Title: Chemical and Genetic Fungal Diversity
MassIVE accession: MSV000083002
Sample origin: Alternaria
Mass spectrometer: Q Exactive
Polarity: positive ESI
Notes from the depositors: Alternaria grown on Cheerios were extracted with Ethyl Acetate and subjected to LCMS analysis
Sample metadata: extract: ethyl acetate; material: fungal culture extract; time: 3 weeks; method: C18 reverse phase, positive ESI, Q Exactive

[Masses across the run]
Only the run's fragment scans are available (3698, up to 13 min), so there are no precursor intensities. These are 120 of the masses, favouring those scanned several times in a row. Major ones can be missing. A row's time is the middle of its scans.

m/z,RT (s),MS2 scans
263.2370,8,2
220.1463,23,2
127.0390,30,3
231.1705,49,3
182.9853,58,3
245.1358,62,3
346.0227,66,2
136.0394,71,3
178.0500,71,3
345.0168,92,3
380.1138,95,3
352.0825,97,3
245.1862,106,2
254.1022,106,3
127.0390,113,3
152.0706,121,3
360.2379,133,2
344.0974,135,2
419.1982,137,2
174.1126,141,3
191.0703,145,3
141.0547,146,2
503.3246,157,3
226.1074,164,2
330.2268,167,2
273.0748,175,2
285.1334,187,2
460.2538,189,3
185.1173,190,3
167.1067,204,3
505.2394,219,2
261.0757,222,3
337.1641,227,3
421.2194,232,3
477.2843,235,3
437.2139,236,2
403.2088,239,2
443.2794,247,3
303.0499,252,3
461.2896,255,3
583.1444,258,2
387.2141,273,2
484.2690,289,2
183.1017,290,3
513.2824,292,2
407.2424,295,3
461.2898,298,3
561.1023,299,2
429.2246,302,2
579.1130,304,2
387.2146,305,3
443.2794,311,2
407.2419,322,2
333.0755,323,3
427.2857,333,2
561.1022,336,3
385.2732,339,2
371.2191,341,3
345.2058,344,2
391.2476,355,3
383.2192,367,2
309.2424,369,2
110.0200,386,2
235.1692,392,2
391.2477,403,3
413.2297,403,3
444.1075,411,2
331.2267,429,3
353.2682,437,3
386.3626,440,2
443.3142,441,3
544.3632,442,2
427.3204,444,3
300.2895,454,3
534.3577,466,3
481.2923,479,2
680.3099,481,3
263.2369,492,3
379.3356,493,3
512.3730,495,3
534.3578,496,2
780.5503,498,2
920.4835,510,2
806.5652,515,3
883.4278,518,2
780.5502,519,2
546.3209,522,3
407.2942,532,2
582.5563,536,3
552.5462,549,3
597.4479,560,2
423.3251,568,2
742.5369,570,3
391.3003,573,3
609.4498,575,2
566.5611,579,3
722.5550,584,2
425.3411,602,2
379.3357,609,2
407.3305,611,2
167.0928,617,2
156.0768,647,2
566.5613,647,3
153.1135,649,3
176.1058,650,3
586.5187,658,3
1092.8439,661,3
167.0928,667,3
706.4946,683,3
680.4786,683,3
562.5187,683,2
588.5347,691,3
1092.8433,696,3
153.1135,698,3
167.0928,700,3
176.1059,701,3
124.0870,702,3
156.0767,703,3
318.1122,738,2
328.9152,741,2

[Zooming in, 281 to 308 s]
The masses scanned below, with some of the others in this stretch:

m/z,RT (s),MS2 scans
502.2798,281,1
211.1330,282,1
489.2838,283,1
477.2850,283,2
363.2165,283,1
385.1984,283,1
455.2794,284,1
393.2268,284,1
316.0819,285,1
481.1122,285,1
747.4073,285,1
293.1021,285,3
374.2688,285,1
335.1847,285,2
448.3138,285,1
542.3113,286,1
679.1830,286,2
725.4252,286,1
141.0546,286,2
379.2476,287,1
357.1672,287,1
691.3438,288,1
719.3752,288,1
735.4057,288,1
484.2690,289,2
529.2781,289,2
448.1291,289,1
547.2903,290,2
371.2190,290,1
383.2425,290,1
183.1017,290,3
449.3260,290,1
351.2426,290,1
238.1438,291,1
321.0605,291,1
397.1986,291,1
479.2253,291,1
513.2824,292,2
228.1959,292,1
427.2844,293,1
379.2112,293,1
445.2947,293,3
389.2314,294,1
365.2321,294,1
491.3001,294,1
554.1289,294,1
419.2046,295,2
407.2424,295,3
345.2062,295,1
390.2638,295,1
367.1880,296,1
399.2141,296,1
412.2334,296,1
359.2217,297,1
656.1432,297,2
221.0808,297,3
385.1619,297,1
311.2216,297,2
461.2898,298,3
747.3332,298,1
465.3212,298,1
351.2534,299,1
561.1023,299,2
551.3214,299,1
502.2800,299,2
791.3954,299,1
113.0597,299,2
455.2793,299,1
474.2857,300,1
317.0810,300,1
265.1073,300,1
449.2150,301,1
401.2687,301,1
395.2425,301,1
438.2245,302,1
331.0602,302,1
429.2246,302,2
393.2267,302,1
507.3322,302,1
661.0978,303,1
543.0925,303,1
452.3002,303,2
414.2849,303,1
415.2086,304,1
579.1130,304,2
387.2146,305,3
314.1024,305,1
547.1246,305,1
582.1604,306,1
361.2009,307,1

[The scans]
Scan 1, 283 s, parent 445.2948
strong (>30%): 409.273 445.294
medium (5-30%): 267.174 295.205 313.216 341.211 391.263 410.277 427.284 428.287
C27H41O5+; most likely C27H40O5 as [M+H]+. No structure assigned.
Peak assignments: 267.174 = C19H23O+; 295.205 = C21H27O+; 313.216 = C21H29O2+; 341.211 = C22H29O3+; 391.263 = C27H35O2+; 409.273 = C27H37O3+; 427.284 = C27H39O4+; 445.294 = C27H41O5+ (precursor)

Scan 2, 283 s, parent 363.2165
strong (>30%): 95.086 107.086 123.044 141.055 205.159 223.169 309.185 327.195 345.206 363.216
Ion formula C21H31O5+; adduct and structure open. Class: Prenol lipids.
Peak assignments: 95.086 = C7H11+; 107.086 = C8H11+; 123.044 = C7H7O2+; 141.055 = C7H9O3+; 205.159 = C14H21O+; 223.169 = C14H23O2+; 309.185 = C21H25O2+; 327.195 = C21H27O3+; 345.206 = C21H29O4+; 363.216 = C21H31O5+ (precursor)

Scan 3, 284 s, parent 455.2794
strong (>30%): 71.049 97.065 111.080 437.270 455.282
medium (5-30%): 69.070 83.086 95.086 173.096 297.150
Ion formula C28H39O5+; adduct and structure open.
Peak assignments: 69.070 = C5H9+; 71.049 = C4H7O+; 83.086 = C6H11+; 95.086 = C7H11+; 97.065 = C6H9O+; 111.080 = C7H11O+; 173.096 = C12H13O+; 437.270 = C28H37O4+; 455.282 = C28H39O5+ (precursor)

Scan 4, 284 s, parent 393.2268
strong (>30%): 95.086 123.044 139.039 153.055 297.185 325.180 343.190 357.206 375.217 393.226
Ion formula C22H33O6+; adduct and structure open.
Peak assignments: 95.086 = C7H11+; 123.044 = C7H7O2+; 139.039 = C7H7O3+; 153.055 = C8H9O3+; 297.185 = C20H25O2+; 325.180 = C21H25O3+; 343.190 = C21H27O4+; 357.206 = C22H29O4+; 375.217 = C22H31O5+; 393.226 = C22H33O6+ (precursor)

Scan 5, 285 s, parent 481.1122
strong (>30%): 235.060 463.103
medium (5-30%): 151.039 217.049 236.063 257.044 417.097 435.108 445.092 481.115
C25H21O10+; most likely C25H20O10 as [M+H]+. No structure assigned.
Peak assignments: 151.039 = C8H7O3+; 217.049 = C12H9O4+; 235.060 = C12H11O5+; 257.044 = C14H9O5+; 417.097 = C24H17O7+; 435.108 = C24H19O8+; 445.092 = C25H17O8+; 463.103 = C25H19O9+; 481.115 = C25H21O10+ (precursor)

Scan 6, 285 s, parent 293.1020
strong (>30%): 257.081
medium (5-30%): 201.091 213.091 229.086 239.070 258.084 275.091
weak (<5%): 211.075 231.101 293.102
Level 2: Altenuene | C15H16O6 | [M+H]+ | COc1cc(O)c2c(c1)C1=CC(O)C(O)CC1(C)OC2=O No standard was run, so an isomer is possible. Belongs to Benzopyrans.
Peak assignments: 201.091 = C13H13O2+; 211.075 = C14H11O2+; 213.091 = C14H13O2+; 229.086 = C14H13O3+; 231.101 = C14H15O3+; 239.070 = C15H11O3+; 257.081 = C15H13O4+; 275.091 = C15H15O5+; 293.102 = C15H17O6+ (precursor)

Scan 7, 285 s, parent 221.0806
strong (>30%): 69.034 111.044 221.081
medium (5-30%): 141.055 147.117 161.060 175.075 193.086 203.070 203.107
Ion formula C12H13O4+; adduct and structure open.
Peak assignments: 69.034 = C4H5O+; 111.044 = C6H7O2+; 141.055 = C7H9O3+; 161.060 = C10H9O2+; 175.075 = C11H11O2+; 193.086 = C11H13O3+; 203.070 = C12H11O3+; 221.081 = C12H13O4+ (precursor)

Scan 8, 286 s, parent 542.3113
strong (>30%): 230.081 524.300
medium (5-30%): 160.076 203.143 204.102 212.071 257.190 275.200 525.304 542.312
Ion formula probably C31H44NO7+.
Peak assignments: 160.076 = C10H10NO+; 203.143 = C14H19O+; 204.102 = C12H14NO2+; 212.071 = C13H10NO2+; 230.081 = C13H12NO3+; 257.190 = C18H25O+; 275.200 = C18H27O2+; 524.300 = C31H42NO6+; 542.312 = C31H44NO7+ (precursor)

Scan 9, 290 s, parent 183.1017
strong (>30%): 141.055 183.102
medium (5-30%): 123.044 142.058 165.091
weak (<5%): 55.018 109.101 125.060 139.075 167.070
C10H15O3+; most likely C10H14O3 as [M+H]+. No structure assigned.
Structure candidates for C10H14O3 [M+H]+, most likely first: CC1CCC2=C(CC(O)CC2=O)O1 (in silico) (0.06); CC1CCC2=C(O1)C(O)CCC2=O (in silico) (0.06); CC(C)C1CC2=C(OCCO2)C1=O (0.03); Phomopone A, CC1CCC2=C(CCC(O)C2=O)O1 (0.03); CC1CC(O)C2=C(CCCC2=O)O1 (in silico) (0.03); something else (0.79)
Peak assignments: 123.044 = C7H7O2+; 141.055 = C7H9O3+; 165.091 = C10H13O2+; 183.102 = C10H15O3+ (precursor)

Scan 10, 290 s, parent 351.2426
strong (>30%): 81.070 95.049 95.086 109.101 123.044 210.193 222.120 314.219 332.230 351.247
By mass alone: 123.044 C7H7O2+, 109.101 C8H13+, 95.086 C7H11+, 95.049 C6H7O+, 81.070 C6H9+. No formula scored well. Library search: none.

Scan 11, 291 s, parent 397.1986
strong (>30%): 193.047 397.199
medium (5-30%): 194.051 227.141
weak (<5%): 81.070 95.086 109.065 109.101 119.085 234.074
C22H30NaO5+; most likely C22H30O5 as [M+Na]+. No structure assigned.
Peak assignments: 109.065 = C7H9O+; 109.101 = C8H13+; 193.047 = C8H10NaO4+; 227.141 = C14H20NaO+; 397.199 = C22H30NaO5+ (precursor)

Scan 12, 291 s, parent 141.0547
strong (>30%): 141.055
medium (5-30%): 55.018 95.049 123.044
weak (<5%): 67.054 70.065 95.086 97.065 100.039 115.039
The ion is best explained as C7H9O3+.
Peak assignments: 55.018 = C3H3O+; 67.054 = C5H7+; 95.049 = C6H7O+; 97.065 = C6H9O+; 115.039 = C5H7O3+; 123.044 = C7H7O2+; 141.055 = C7H9O3+ (precursor)

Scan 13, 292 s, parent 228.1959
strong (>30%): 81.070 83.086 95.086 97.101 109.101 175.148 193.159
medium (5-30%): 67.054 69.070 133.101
Ion formula C13H26NO2+; adduct and structure open. Class: Fatty Acyls.
Peak assignments: 67.054 = C5H7+; 69.070 = C5H9+; 81.070 = C6H9+; 83.086 = C6H11+; 95.086 = C7H11+; 97.101 = C7H13+; 109.101 = C8H13+; 133.101 = C10H13+; 175.148 = C13H19+; 193.159 = C13H21O+

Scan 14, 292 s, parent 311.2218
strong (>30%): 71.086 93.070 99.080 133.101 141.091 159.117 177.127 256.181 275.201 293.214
Ion formula C18H31O4+; adduct and structure open.
Peak assignments: 71.086 = C5H11+; 93.070 = C7H9+; 99.080 = C6H11O+; 133.101 = C10H13+; 141.091 = C8H13O2+; 159.117 = C12H15+; 177.127 = C12H17O+; 275.201 = C18H27O2+

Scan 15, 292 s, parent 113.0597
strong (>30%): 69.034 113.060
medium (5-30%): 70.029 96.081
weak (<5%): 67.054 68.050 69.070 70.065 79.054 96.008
Ion formula C6H9O2+; adduct and structure open.
Structure candidates for C6H10O3 [M+H-H2O]+, most likely first: (Hydroxyethyl)methacrylate, C=C(C)C(=O)OCCO (0.39); something else (0.61)
Peak assignments: 67.054 = C5H7+; 69.034 = C4H5O+; 69.070 = C5H9+; 113.060 = C6H9O2+ (precursor)

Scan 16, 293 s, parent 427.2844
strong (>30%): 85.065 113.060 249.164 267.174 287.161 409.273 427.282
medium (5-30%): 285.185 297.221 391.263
Ion formula C27H39O4+; adduct and structure open. Class: Steroids and steroid derivatives.
Peak assignments: 85.065 = C5H9O+; 113.060 = C6H9O2+; 249.164 = C19H21+; 267.174 = C19H23O+; 285.185 = C19H25O2+; 297.221 = C21H29O+; 391.263 = C27H35O2+; 409.273 = C27H37O3+; 427.282 = C27H39O4+ (precursor)

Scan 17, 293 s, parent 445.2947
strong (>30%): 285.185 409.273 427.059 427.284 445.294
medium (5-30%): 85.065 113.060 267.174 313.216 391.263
Ion formula C27H41O5+; adduct and structure open.
Peak assignments: 85.065 = C5H9O+; 113.060 = C6H9O2+; 267.174 = C19H23O+; 285.185 = C19H25O2+; 313.216 = C21H29O2+; 391.263 = C27H35O2+; 409.273 = C27H37O3+; 427.284 = C27H39O4+; 445.294 = C27H41O5+ (precursor)

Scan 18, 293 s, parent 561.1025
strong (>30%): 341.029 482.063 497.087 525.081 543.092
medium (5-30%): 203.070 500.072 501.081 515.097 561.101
C29H21O12+; most likely C29H20O12 as [M+H]+. No structure assigned.
Peak assignments: 203.070 = C12H11O3+; 341.029 = C17H9O8+; 482.063 = C27H14O9+•; 497.087 = C28H17O9+; 500.072 = C27H16O10+•; 501.081 = C27H17O10+; 515.097 = C28H19O10+; 525.081 = C29H17O10+; 543.092 = C29H19O11+; 561.101 = C29H21O12+ (precursor)

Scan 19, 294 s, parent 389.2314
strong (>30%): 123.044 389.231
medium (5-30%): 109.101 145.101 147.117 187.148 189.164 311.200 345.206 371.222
Ion formula C23H33O5+; adduct and structure open. Class: Prenol lipids.
Peak assignments: 109.101 = C8H13+; 123.044 = C7H7O2+; 145.101 = C11H13+; 147.117 = C11H15+; 187.148 = C14H19+; 189.164 = C14H21+; 311.200 = C21H27O2+; 345.206 = C21H29O4+; 371.222 = C23H31O4+; 389.231 = C23H33O5+ (precursor)

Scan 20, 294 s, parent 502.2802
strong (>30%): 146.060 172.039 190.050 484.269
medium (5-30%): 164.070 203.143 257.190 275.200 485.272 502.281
Ion formula C28H40NO7+; adduct and structure open.
Peak assignments: 146.060 = C9H8NO+; 164.070 = C9H10NO2+; 172.039 = C10H6NO2+; 190.050 = C10H8NO3+; 203.143 = C14H19O+; 257.190 = C18H25O+; 275.200 = C18H27O2+; 484.269 = C28H38NO6+; 502.281 = C28H40NO7+ (precursor)

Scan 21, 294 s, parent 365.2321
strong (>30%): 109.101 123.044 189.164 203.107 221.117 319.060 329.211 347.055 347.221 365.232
C21H33O5+; most likely C21H32O5 as [M+H]+. No structure assigned.
Peak assignments: 109.101 = C8H13+; 123.044 = C7H7O2+; 189.164 = C14H21+; 203.107 = C13H15O2+; 221.117 = C13H17O3+; 329.211 = C21H29O3+; 347.221 = C21H31O4+; 365.232 = C21H33O5+ (precursor)

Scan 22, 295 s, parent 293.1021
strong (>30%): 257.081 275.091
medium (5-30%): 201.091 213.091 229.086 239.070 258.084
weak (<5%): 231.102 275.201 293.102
[M+H]+, C15H16O6, COc1cc(O)c2c(c1)C1=CC(O)C(O)CC1(C)OC2=O, Altenuene [level 2]. Class: Organoheterocyclic compounds > Benzopyrans.
Peak assignments: 201.091 = C13H13O2+; 213.091 = C14H13O2+; 229.086 = C14H13O3+; 231.102 = C14H15O3+; 239.070 = C15H11O3+; 257.081 = C15H13O4+; 275.091 = C15H15O5+; 293.102 = C15H17O6+ (precursor)

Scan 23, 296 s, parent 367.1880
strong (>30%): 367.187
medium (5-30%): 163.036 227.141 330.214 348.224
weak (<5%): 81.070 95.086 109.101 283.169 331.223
C21H28NaO4+; most likely C21H28O4 as [M+Na]+. No structure assigned.
Structure candidates for C21H28O4 [M+Na]+, most likely first: CC1CC(=O)C2=C(O1)OC1(C)CCC3C(C)(C)C=CC(=O)C3(C)C1C2 (0.06); CC1CC2=C(CC3C(C)(CCC4C(C)(C)C=CC(=O)C43C)O2)C(=O)O1 (0.04); CC(C=O)=CCCC(C)C1=CCC2(C)OC3=C(CC12)C(=O)CCC3O (0.03); something else (0.87)
Peak assignments: 81.070 = C6H9+; 95.086 = C7H11+; 109.101 = C8H13+; 163.036 = C7H8NaO3+; 227.141 = C14H20NaO+; 283.169 = C19H23O2+; 367.187 = C21H28NaO4+ (precursor)

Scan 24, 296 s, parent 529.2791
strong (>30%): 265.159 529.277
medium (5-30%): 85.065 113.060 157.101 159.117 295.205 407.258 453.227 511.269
Ion formula C30H41O8+; adduct and structure open.
Peak assignments: 85.065 = C5H9O+; 113.060 = C6H9O2+; 157.101 = C12H13+; 159.117 = C12H15+; 265.159 = C19H21O+; 295.205 = C21H27O+; 407.258 = C27H35O3+; 453.227 = C27H33O6+; 511.269 = C30H39O7+; 529.277 = C30H41O8+ (precursor)

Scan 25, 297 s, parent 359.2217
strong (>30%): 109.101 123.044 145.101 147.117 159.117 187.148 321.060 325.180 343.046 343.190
Ion formula C22H31O4+; adduct and structure open. Class: Prenol lipids.
Peak assignments: 109.101 = C8H13+; 123.044 = C7H7O2+; 145.101 = C11H13+; 147.117 = C11H15+; 159.117 = C12H15+; 187.148 = C14H19+; 325.180 = C21H25O3+; 343.190 = C21H27O4+

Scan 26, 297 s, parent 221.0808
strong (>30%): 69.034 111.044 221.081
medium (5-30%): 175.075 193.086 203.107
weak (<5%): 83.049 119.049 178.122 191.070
Ion formula C12H13O4+; adduct and structure open.
Peak assignments: 69.034 = C4H5O+; 83.049 = C5H7O+; 111.044 = C6H7O2+; 119.049 = C8H7O+; 175.075 = C11H11O2+; 191.070 = C11H11O3+; 193.086 = C11H13O3+; 221.081 = C12H13O4+ (precursor)

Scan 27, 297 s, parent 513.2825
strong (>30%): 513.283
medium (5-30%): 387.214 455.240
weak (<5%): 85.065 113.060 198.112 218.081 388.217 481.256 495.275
C28H42NaO7+; most likely C28H42O7 as [M+Na]+. No structure assigned. Class: Steroids and steroid derivatives.
Peak assignments: 85.065 = C5H9O+; 113.060 = C6H9O2+; 387.214 = C21H32NaO5+; 455.240 = C25H36NaO6+; 481.256 = C27H38NaO6+; 513.283 = C28H42NaO7+ (precursor)

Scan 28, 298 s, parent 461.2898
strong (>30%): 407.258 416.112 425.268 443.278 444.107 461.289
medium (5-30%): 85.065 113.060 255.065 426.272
Ion formula C27H41O6+; adduct and structure open.
Peak assignments: 85.065 = C5H9O+; 113.060 = C6H9O2+; 407.258 = C27H35O3+; 425.268 = C27H37O4+; 443.278 = C27H39O5+; 461.289 = C27H41O6+ (precursor)

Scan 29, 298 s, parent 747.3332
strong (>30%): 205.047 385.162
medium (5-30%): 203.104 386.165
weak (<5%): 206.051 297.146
Ranked ion formulas (unconfirmed): C40H52NaO12+, score 0.15. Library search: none.

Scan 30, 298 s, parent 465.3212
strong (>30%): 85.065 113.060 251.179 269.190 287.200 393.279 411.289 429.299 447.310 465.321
Ion formula C27H45O6+; adduct and structure open.
Peak assignments: 85.065 = C5H9O+; 113.060 = C6H9O2+; 251.179 = C19H23+; 287.200 = C19H27O2+; 393.279 = C27H37O2+; 411.289 = C27H39O3+; 429.299 = C27H41O4+; 447.310 = C27H43O5+; 465.321 = C27H45O6+ (precursor)

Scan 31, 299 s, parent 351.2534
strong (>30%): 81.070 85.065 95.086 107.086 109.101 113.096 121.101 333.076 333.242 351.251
Ion formula C21H35O4+; adduct and structure open.
Peak assignments: 81.070 = C6H9+; 85.065 = C5H9O+; 95.086 = C7H11+; 107.086 = C8H11+; 109.101 = C8H13+; 113.096 = C7H13O+; 333.242 = C21H33O3+; 351.251 = C21H35O4+ (precursor)

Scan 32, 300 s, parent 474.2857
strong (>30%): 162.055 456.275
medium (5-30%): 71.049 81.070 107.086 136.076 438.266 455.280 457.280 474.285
C27H40NO6+; most likely C27H39NO6 as [M+H]+. No structure assigned.
Peak assignments: 71.049 = C4H7O+; 81.070 = C6H9+; 107.086 = C8H11+; 136.076 = C8H10NO+; 162.055 = C9H8NO2+; 456.275 = C27H38NO5+; 474.285 = C27H40NO6+ (precursor)

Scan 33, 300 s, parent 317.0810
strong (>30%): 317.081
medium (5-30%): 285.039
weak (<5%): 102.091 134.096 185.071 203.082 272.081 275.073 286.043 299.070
Precursor loses H2O to 299.070. By mass alone: 134.096 C9H12N+, 102.091 C5H12NO+. No formula scored well. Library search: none.

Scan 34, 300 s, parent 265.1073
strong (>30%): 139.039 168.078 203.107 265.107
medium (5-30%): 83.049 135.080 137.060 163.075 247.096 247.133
Ion formula C14H17O5+; adduct and structure open.
Peak assignments: 83.049 = C5H7O+; 135.080 = C9H11O+; 137.060 = C8H9O2+; 139.039 = C7H7O3+; 163.075 = C10H11O2+; 168.078 = C9H12O3+•; 203.107 = C13H15O2+; 247.096 = C14H15O4+; 265.107 = C14H17O5+ (precursor)

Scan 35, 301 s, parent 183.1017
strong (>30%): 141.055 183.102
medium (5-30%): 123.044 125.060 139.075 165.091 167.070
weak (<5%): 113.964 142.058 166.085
C10H15O3+; most likely C10H14O3 as [M+H]+. No structure assigned.
Peak assignments: 123.044 = C7H7O2+; 125.060 = C7H9O2+; 139.075 = C8H11O2+; 141.055 = C7H9O3+; 165.091 = C10H13O2+; 167.070 = C9H11O3+; 183.102 = C10H15O3+ (precursor)

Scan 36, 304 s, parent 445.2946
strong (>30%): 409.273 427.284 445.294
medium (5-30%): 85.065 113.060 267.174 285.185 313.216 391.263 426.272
Ion formula C27H41O5+; adduct and structure open.
Peak assignments: 85.065 = C5H9O+; 113.060 = C6H9O2+; 267.174 = C19H23O+; 285.185 = C19H25O2+; 313.216 = C21H29O2+; 391.263 = C27H35O2+; 409.273 = C27H37O3+; 427.284 = C27H39O4+; 445.294 = C27H41O5+ (precursor)

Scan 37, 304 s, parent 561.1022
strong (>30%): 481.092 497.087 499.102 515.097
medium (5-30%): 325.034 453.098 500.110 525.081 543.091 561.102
C29H21O12+; most likely C29H20O12 as [M+H]+. No structure assigned.
Structure candidates for C29H20O12 [M+H]+, most likely first: Verrulactone E, COc1cc(O)c2c(c1)C1=CC(=O)C3(O)c4c(OC)cc(O)c5c(=O)oc6cc(O)c(O)c(c6c45)C3C1(C)OC2=O (0.08); Alternarlactone B, COc1cc(O)c2c(c1)C1=CC(=O)C3(O)Oc4c(O)cc5oc(=O)c6c(O)cc(OC)cc6c5c4C3C1(C)OC2=O (0.03); something else (0.89)
Peak assignments: 325.034 = C17H9O7+; 453.098 = C27H17O7+; 481.092 = C28H17O8+; 497.087 = C28H17O9+; 499.102 = C28H19O9+; 500.110 = C28H20O9+•; 515.097 = C28H19O10+; 525.081 = C29H17O10+; 543.091 = C29H19O11+; 561.102 = C29H21O12+ (precursor)

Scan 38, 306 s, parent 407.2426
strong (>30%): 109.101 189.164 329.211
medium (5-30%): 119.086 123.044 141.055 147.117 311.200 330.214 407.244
Ion formula C23H35O6+; adduct and structure open. Class: Prenol lipids.
Peak assignments: 109.101 = C8H13+; 119.086 = C9H11+; 123.044 = C7H7O2+; 141.055 = C7H9O3+; 147.117 = C11H15+; 189.164 = C14H21+; 311.200 = C21H27O2+; 329.211 = C21H29O3+; 407.244 = C23H35O6+ (precursor)

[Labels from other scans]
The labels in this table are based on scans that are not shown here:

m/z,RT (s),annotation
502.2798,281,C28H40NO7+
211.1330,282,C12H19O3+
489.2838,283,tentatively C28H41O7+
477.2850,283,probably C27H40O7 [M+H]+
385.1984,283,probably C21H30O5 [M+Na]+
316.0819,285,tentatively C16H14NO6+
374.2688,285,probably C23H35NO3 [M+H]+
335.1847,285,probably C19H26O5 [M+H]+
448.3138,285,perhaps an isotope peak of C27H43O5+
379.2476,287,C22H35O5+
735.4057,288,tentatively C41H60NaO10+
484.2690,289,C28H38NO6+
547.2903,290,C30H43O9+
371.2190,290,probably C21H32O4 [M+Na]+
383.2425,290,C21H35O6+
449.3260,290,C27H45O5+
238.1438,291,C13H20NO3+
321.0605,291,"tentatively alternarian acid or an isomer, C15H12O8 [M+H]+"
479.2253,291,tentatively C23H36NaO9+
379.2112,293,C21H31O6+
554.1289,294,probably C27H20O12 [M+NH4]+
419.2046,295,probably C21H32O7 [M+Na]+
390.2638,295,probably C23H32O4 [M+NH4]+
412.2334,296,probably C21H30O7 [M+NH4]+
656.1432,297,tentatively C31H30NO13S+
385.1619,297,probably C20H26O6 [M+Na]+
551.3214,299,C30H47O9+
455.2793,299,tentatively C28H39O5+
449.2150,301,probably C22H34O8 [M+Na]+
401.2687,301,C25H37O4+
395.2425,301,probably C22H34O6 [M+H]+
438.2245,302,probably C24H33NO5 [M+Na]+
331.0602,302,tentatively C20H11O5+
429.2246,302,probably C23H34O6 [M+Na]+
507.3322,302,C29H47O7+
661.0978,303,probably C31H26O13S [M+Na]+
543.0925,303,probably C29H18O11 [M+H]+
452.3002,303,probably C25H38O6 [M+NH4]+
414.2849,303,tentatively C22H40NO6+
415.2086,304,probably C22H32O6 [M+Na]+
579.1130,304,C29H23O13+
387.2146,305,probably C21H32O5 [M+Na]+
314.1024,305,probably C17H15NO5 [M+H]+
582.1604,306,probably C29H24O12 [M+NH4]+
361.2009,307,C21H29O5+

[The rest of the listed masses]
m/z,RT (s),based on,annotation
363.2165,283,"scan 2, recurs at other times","C21H31O5+ (perhaps background, or a peak's tail)"
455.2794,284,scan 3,C28H39O5+
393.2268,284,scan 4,C22H33O6+
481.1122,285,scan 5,probably C25H20O10 [M+H]+
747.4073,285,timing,probably [2M+Na]+ of the molecule that gives 385.1984 (C21H30O5)
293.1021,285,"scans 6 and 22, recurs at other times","putatively Altenuene, C15H16O6 [M+H]+ (perhaps background, or a peak's tail)"
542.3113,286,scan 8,tentatively C31H44NO7+
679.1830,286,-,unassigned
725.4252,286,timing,probably [2M+H]+ of the molecule that gives 385.1984 (C21H30O5)
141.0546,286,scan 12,C7H9O3+
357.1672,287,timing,probably [M+Na]+ of the molecule that gives 335.1847 (C19H26O5)
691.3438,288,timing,probably [2M+Na]+ of the molecule that gives 335.1847 (C19H26O5)
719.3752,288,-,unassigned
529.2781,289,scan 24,C30H41O8+
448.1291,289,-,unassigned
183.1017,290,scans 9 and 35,probably C10H14O3 [M+H]+
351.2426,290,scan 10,unassigned
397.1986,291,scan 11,probably C22H30O5 [M+Na]+
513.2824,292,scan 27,probably C28H42O7 [M+Na]+
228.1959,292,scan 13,C13H26NO2+
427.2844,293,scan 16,C27H39O4+
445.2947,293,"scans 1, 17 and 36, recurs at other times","probably C27H40O5 [M+H]+ (perhaps background, or a peak's tail)"
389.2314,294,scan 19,C23H33O5+
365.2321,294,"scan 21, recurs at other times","probably C21H32O5 [M+H]+ (perhaps background, or a peak's tail)"
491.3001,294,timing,probably [M+H]+ of the molecule that gives 513.2824 (C28H42O7)
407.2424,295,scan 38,C23H35O6+
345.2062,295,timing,probably [M+H]+ of the molecule that gives 367.1880 (C21H28O4)
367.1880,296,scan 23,probably C21H28O4 [M+Na]+
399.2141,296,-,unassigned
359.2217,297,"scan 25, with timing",probably [M+H-2H2O]+ of the molecule that gives 395.2425 (C22H34O6)
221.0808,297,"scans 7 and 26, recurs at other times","C12H13O4+ (perhaps background, or a peak's tail)"
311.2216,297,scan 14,C18H31O4+
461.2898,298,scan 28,C27H41O6+
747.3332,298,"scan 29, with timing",probably [2M+Na]+ of the molecule that gives 385.1619 (C20H26O6)
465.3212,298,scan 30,C27H45O6+
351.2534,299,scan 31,C21H35O4+
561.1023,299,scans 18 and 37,probably C29H20O12 [M+H]+
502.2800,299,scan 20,C28H40NO7+
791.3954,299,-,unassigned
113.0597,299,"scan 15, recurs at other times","C6H9O2+ (perhaps background, or a peak's tail)"
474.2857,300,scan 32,probably C27H39NO6 [M+H]+
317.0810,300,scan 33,unassigned
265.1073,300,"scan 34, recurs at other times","C14H17O5+ (perhaps background, or a peak's tail)"
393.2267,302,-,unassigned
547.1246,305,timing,probably [M+H-H2O]+ of the molecule that gives 582.1604 (C29H24O12)

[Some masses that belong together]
- At 283 s, 3 masses probably come from one molecule, C21H30O5: 385.1984 [M+Na]+, 725.4252 [2M+H]+ and 747.4073 [2M+Na]+.
- At 285 s, 3 masses probably come from one molecule, C19H26O5: 335.1847 [M+H]+, 357.1672 [M+Na]+ and 691.3438 [2M+Na]+.
- At 292 s, 2 masses probably come from one molecule, C28H42O7: 513.2824 [M+Na]+ and 491.3001 [M+H]+.
- At 296 s, 2 masses probably come from one molecule, C21H28O4: 367.1880 [M+Na]+ and 345.2062 [M+H]+.
- At 297 s, 2 masses probably come from one molecule, C20H26O6: 385.1619 [M+Na]+ and 747.3332 [2M+Na]+.
- At 301 s, 2 masses probably come from one molecule, C22H34O6: 395.2425 [M+H]+ and 359.2217 [M+H-2H2O]+.
- At 306 s, 2 masses probably come from one molecule, C29H24O12: 582.1604 [M+NH4]+ and 547.1246 [M+H-H2O]+.